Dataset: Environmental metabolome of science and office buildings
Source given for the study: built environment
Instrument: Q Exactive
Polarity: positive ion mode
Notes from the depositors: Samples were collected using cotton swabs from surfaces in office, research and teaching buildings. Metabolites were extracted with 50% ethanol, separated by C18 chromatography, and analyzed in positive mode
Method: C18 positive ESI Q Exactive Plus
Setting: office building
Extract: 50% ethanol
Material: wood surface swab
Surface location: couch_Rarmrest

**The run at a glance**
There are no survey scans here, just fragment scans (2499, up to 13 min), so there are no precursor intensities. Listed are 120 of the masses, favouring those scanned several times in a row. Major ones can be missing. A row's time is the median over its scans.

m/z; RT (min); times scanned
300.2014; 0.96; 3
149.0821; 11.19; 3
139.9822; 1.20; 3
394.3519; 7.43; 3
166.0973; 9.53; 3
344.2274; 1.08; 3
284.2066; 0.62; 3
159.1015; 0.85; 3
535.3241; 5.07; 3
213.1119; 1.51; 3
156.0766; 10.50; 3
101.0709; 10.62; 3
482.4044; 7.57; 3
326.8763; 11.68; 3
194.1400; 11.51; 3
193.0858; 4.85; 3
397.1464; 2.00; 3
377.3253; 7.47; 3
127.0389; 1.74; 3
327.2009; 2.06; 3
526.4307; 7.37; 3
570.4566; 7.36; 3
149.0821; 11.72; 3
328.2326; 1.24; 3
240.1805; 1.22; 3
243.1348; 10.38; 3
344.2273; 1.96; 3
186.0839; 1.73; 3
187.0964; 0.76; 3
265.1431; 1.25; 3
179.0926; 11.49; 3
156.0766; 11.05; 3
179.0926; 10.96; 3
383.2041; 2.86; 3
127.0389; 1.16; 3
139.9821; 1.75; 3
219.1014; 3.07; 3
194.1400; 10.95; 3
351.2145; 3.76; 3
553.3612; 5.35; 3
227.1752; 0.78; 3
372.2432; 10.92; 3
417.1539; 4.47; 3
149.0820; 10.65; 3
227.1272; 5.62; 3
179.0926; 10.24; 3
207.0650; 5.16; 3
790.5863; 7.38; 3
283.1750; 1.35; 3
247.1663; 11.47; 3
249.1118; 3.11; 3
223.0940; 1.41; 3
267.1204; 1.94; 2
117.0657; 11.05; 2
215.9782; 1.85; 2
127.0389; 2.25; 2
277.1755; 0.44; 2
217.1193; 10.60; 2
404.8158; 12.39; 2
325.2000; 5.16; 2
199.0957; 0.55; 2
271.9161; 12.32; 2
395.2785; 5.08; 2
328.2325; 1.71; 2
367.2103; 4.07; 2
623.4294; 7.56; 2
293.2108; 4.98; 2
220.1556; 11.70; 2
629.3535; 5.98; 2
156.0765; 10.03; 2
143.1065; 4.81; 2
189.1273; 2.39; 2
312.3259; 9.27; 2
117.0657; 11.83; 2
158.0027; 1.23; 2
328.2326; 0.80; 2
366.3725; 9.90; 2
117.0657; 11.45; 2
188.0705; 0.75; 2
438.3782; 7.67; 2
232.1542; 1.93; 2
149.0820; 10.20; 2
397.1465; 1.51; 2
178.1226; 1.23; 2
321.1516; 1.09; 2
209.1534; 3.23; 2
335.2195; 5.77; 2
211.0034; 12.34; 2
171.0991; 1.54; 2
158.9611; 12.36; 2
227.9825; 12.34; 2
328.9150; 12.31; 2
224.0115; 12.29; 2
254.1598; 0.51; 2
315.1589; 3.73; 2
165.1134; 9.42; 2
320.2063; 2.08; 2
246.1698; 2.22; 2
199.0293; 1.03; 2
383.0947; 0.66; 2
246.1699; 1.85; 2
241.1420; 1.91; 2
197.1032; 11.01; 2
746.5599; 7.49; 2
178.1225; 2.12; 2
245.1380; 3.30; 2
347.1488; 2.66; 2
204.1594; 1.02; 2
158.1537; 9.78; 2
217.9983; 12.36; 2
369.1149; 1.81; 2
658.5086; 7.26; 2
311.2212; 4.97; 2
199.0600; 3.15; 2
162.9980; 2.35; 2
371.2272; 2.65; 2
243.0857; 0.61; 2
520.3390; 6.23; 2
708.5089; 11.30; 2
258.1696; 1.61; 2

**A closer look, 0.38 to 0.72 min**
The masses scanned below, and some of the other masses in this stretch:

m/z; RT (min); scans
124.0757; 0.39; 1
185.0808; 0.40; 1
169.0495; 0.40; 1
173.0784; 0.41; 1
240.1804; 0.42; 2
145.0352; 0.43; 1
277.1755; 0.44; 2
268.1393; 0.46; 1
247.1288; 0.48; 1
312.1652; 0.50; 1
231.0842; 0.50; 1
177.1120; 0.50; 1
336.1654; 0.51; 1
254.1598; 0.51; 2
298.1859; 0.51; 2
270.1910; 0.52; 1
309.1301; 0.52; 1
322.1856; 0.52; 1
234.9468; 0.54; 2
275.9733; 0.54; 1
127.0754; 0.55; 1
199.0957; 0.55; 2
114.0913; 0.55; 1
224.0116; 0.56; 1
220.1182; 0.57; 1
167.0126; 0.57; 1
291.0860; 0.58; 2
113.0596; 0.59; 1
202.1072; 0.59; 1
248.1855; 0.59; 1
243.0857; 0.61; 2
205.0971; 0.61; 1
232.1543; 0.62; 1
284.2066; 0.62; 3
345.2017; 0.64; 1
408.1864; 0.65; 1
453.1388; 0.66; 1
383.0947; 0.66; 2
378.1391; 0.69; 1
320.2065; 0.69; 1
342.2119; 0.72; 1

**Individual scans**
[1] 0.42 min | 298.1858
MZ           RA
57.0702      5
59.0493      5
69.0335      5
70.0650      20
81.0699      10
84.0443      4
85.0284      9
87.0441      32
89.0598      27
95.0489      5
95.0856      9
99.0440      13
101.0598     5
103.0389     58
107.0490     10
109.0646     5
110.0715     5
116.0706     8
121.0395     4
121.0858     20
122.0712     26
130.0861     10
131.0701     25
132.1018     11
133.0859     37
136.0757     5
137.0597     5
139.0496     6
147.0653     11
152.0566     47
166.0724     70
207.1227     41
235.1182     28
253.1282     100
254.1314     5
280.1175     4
Ion C12H28NO7+, likely [M+NH4]+ of C12H24O7; structure open. This scan alone may not settle the call. Estimated probability 0.89.
Ranked candidates for C12H24O7 [M+NH4]+: CCOC(=O)COCCOCCOCCOCCO: 43%; none of these: 57%

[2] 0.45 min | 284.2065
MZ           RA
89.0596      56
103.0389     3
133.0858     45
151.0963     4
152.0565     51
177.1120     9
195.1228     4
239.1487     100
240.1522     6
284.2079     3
Best ion formula, uncertain: C12H30NO6+. Estimated probability 0.58.
Ranked candidates for C12H26O6 [M+NH4]+: 3,6,9,12,15-Pentaoxaheptadecan-1-ol, CCOCCOCCOCCOCCOCCO: 26%; none of these: 74%

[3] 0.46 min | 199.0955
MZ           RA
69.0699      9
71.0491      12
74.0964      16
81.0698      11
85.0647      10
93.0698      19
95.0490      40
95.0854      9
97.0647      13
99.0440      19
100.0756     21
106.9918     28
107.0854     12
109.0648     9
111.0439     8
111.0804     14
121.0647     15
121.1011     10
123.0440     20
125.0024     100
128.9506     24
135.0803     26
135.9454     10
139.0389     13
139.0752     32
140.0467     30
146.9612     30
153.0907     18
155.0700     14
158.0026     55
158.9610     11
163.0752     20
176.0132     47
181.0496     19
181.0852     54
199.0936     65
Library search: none. Formula: undetermined. Precursor loses H2O to 181.0852, 2 H2O to 163.0752, C2H4O2 to 139.0752, CH2O2 + H2O to 135.0803. Fragments with one fitting formula: 139.0752 C8H11O2+, 135.0803 C9H11O+, 123.0440 C7H7O2+, 99.0440 C5H7O2+, 95.0490 C6H7O+.

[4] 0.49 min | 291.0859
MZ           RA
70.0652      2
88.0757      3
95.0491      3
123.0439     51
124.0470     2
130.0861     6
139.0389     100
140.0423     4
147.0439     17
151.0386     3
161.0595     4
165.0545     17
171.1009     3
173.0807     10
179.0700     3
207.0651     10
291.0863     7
Level 2: epicatechin | C15H14O6 | [M+H]+ | Oc1cc(O)c2c(c1)OC(c1ccc(O)c(O)c1)C(O)C2 Could also be 3`,4,4`,5,7-Pentahydroxyflavan (Oc1cc(O)c2c(c1)OC(c1ccc(O)c(O)c1)CC2O).

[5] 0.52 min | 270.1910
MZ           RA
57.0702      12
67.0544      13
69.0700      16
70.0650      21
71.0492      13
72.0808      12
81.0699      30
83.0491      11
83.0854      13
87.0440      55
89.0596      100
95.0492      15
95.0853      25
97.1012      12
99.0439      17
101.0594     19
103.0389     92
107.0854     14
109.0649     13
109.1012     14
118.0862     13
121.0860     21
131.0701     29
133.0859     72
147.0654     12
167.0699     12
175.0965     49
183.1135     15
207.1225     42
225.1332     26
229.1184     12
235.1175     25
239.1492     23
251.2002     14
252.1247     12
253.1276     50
Best ion formula, uncertain: C11H28NO6+. Another ion of the same compound would help confirm this. Estimated probability 0.63.

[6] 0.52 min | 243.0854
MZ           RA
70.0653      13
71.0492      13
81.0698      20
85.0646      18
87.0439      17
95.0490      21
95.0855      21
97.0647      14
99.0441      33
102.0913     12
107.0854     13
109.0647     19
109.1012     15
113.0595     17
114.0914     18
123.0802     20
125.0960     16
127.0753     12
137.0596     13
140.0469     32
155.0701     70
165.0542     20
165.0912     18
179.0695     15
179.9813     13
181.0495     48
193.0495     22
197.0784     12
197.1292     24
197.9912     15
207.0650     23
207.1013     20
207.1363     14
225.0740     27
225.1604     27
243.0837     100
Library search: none. Formula: undetermined. Precursor loses H2O to 225.0740, 2 H2O to 207.0650, CH2O2 + H2O to 179.0695. Fragments with one fitting formula: 155.0701 C8H11O3+, 123.0802 C8H11O+, 99.0441 C5H7O2+, 95.0855 C7H11+, 95.0490 C6H7O+.

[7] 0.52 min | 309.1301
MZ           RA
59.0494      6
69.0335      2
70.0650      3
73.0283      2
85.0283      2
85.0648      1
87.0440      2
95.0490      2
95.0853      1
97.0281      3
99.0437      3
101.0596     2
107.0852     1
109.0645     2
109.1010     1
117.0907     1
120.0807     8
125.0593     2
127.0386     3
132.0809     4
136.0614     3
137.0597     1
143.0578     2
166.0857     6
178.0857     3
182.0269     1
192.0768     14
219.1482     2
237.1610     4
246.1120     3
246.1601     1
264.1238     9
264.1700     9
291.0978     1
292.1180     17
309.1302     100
Best ion formula, uncertain: C12H17N6O4+. Another ion of the same compound would help confirm this. Estimated probability 0.54.

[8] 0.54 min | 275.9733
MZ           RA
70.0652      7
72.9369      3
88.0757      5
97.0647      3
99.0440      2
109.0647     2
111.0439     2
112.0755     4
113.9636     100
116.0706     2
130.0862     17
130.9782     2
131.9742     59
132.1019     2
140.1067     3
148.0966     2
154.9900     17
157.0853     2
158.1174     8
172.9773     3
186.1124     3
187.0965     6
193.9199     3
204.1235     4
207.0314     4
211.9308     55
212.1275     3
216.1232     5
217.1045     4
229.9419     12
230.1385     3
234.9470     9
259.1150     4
Likely inorganic or metal-containing ion. Estimated probability 0.80.

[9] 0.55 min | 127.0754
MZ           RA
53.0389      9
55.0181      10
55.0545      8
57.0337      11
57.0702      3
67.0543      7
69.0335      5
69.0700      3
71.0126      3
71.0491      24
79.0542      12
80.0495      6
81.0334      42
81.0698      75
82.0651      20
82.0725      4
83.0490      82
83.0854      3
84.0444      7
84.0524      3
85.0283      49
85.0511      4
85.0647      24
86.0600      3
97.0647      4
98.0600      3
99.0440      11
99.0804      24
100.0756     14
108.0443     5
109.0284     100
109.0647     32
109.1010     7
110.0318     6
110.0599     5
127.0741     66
Ion C7H11O2+, likely [M+H]+ of C7H10O2; structure open. Estimated probability 0.80.

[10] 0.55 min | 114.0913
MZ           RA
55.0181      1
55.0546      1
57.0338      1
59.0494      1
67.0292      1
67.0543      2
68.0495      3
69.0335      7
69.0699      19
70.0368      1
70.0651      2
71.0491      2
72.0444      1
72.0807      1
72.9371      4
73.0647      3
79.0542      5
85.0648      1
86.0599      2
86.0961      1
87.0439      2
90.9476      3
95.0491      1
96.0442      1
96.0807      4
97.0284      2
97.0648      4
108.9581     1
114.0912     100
Composition C6H12NO+; not identified further. Estimated probability 1.00.

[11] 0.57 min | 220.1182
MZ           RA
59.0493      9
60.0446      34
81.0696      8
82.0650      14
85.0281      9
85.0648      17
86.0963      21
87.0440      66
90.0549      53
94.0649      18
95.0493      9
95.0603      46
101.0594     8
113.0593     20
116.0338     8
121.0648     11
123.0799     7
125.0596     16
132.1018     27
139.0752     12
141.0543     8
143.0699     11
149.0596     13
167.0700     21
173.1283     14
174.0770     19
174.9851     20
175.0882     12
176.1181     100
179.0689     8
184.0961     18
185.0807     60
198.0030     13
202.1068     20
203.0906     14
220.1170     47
Composition C9H18NO5+; not identified further. Estimated probability 0.90.

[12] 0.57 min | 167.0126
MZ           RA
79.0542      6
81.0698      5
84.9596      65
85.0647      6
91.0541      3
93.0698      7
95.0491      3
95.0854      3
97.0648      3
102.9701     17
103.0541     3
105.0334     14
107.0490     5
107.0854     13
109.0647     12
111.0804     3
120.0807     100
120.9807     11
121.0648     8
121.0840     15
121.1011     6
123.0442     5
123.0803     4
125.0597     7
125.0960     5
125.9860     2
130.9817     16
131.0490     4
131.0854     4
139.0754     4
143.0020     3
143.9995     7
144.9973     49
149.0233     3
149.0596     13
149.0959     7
Likely inorganic or metal-containing ion. This scan alone may not settle the call. Estimated probability 0.78.

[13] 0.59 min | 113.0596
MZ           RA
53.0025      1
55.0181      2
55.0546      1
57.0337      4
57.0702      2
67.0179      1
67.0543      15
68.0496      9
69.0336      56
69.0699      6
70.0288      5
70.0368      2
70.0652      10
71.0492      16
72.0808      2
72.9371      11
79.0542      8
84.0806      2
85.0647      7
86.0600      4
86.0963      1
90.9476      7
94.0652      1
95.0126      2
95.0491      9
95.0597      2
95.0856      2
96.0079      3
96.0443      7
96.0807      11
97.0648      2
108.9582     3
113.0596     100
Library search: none. Formula: undetermined. Precursor loses H2O to 95.0491, CO to 85.0647, C2H2O to 71.0492, CH2O2 to 67.0543. Fragments with one fitting formula: 95.0491 C6H7O+, 71.0492 C4H7O+, 69.0336 C4H5O+, 68.0496 C4H6N+, 67.0543 C5H7+.

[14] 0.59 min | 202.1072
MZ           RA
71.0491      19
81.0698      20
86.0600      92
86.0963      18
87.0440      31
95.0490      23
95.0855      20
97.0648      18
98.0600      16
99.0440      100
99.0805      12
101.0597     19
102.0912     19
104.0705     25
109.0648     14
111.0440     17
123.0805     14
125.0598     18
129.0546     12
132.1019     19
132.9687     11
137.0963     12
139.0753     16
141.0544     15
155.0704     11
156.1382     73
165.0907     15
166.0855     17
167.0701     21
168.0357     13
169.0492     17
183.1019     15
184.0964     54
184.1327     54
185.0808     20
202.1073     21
[M+H]+ of C9H15NO4, probably 4-(4-oxopentanoylamino)butanoic acid, CC(=O)CCC(=O)NCCCC(=O)O. Estimated probability 0.72.
Ranked candidates for C9H15NO4 [M+H]+: 4-(4-oxopentanoylamino)butanoic acid, CC(=O)CCC(=O)NCCCC(=O)O: 72%; none of these: 28%

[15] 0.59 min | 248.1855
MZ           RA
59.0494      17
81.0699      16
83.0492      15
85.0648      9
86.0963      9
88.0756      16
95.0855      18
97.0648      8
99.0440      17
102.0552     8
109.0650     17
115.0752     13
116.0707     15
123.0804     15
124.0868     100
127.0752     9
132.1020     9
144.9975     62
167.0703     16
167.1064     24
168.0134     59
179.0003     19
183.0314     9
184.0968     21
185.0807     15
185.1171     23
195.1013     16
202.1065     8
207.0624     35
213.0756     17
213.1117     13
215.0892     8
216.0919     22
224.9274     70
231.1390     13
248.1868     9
Best ion formula, uncertain: C12H26NO4+. This scan alone may not settle the call. Some main peaks are unassigned, so the spectrum may be mixed.

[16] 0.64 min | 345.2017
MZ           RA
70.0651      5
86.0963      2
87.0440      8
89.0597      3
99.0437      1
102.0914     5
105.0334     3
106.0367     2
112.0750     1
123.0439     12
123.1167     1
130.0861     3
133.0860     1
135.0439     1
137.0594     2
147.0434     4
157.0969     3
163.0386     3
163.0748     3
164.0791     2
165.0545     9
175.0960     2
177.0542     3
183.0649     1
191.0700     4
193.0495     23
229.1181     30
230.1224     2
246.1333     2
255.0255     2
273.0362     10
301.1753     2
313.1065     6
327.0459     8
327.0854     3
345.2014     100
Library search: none. Formula: undetermined. Fragments with one fitting formula: 130.0861 C6H12NO2+, 123.0439 C7H7O2+, 102.0914 C5H12NO+, 87.0440 C4H7O2+, 70.0651 C4H8N+. Possible markers: 70.0651 (proline immonium).

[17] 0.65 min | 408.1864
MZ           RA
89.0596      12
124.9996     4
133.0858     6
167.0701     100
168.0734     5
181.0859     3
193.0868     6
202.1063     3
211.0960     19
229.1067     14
[M+NH4]+ of C17H26O10; a weak lead is COc1cc(CC(O)CO)cc(OC)c1OC1OC(CO)C(O)C(O)C1O or something close to it. Estimated probability 0.52.

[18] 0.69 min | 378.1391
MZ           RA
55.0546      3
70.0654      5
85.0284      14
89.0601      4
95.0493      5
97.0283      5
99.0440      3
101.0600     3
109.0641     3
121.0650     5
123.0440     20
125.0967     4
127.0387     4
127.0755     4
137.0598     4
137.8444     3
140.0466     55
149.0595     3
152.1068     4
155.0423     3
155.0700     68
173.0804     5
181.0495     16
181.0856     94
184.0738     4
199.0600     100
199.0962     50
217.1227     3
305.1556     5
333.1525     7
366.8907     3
Composition C15H24NO10+; not identified further. Estimated probability 1.00.

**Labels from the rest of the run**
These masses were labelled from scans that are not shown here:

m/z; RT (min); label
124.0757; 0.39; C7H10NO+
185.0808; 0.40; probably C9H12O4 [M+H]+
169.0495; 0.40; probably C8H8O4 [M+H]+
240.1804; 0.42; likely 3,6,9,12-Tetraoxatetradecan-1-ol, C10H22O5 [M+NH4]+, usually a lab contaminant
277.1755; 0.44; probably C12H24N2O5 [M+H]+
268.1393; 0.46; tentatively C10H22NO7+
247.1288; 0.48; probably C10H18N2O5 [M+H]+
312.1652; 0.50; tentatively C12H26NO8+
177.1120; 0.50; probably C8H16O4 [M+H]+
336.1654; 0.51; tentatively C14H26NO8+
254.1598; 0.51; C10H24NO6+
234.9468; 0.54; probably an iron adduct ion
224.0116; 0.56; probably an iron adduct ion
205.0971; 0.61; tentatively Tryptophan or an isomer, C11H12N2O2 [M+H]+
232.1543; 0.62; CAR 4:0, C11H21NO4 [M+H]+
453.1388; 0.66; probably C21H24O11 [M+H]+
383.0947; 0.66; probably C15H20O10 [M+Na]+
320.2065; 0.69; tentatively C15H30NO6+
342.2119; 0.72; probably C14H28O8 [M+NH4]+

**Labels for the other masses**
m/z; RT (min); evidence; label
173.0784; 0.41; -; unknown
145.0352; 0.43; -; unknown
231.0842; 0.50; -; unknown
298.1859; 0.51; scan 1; probably C12H24O7 [M+NH4]+
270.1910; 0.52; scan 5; tentatively C11H28NO6+
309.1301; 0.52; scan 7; tentatively C12H17N6O4+
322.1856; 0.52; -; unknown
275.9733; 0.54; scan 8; probably an inorganic or metal-containing ion
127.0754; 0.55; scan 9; probably C7H10O2 [M+H]+
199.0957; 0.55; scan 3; unknown
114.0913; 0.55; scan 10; C6H12NO+
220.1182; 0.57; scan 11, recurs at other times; C9H18NO5+ (perhaps background, or a peak's tail)
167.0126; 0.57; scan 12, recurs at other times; probably an inorganic or metal-containing ion (perhaps background, or a peak's tail)
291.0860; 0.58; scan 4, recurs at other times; putatively epicatechin or an isomer, C15H14O6 [M+H]+ (perhaps background, or a peak's tail)
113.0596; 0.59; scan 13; unknown
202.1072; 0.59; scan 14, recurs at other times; likely 4-(4-oxopentanoylamino)butanoic acid, C9H15NO4 [M+H]+ (perhaps background, or a peak's tail)
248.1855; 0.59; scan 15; tentatively C12H26NO4+ (the spectrum may be mixed)
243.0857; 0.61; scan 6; unknown
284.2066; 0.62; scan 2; tentatively C12H30NO6+
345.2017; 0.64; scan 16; unknown
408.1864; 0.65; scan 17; tentatively COc1cc(CC(O)CO)cc(OC)c1OC1OC(CO)C(O)C(O)C1O or an isomer, C17H26O10 [M+NH4]+
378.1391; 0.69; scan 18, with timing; probably [M+NH4]+ of the molecule that gives 383.0947 (C15H20O10)

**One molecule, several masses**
- At 0.66 min, 2 masses probably come from one molecule, C15H20O10: 383.0947 [M+Na]+ and 378.1391 [M+NH4]+.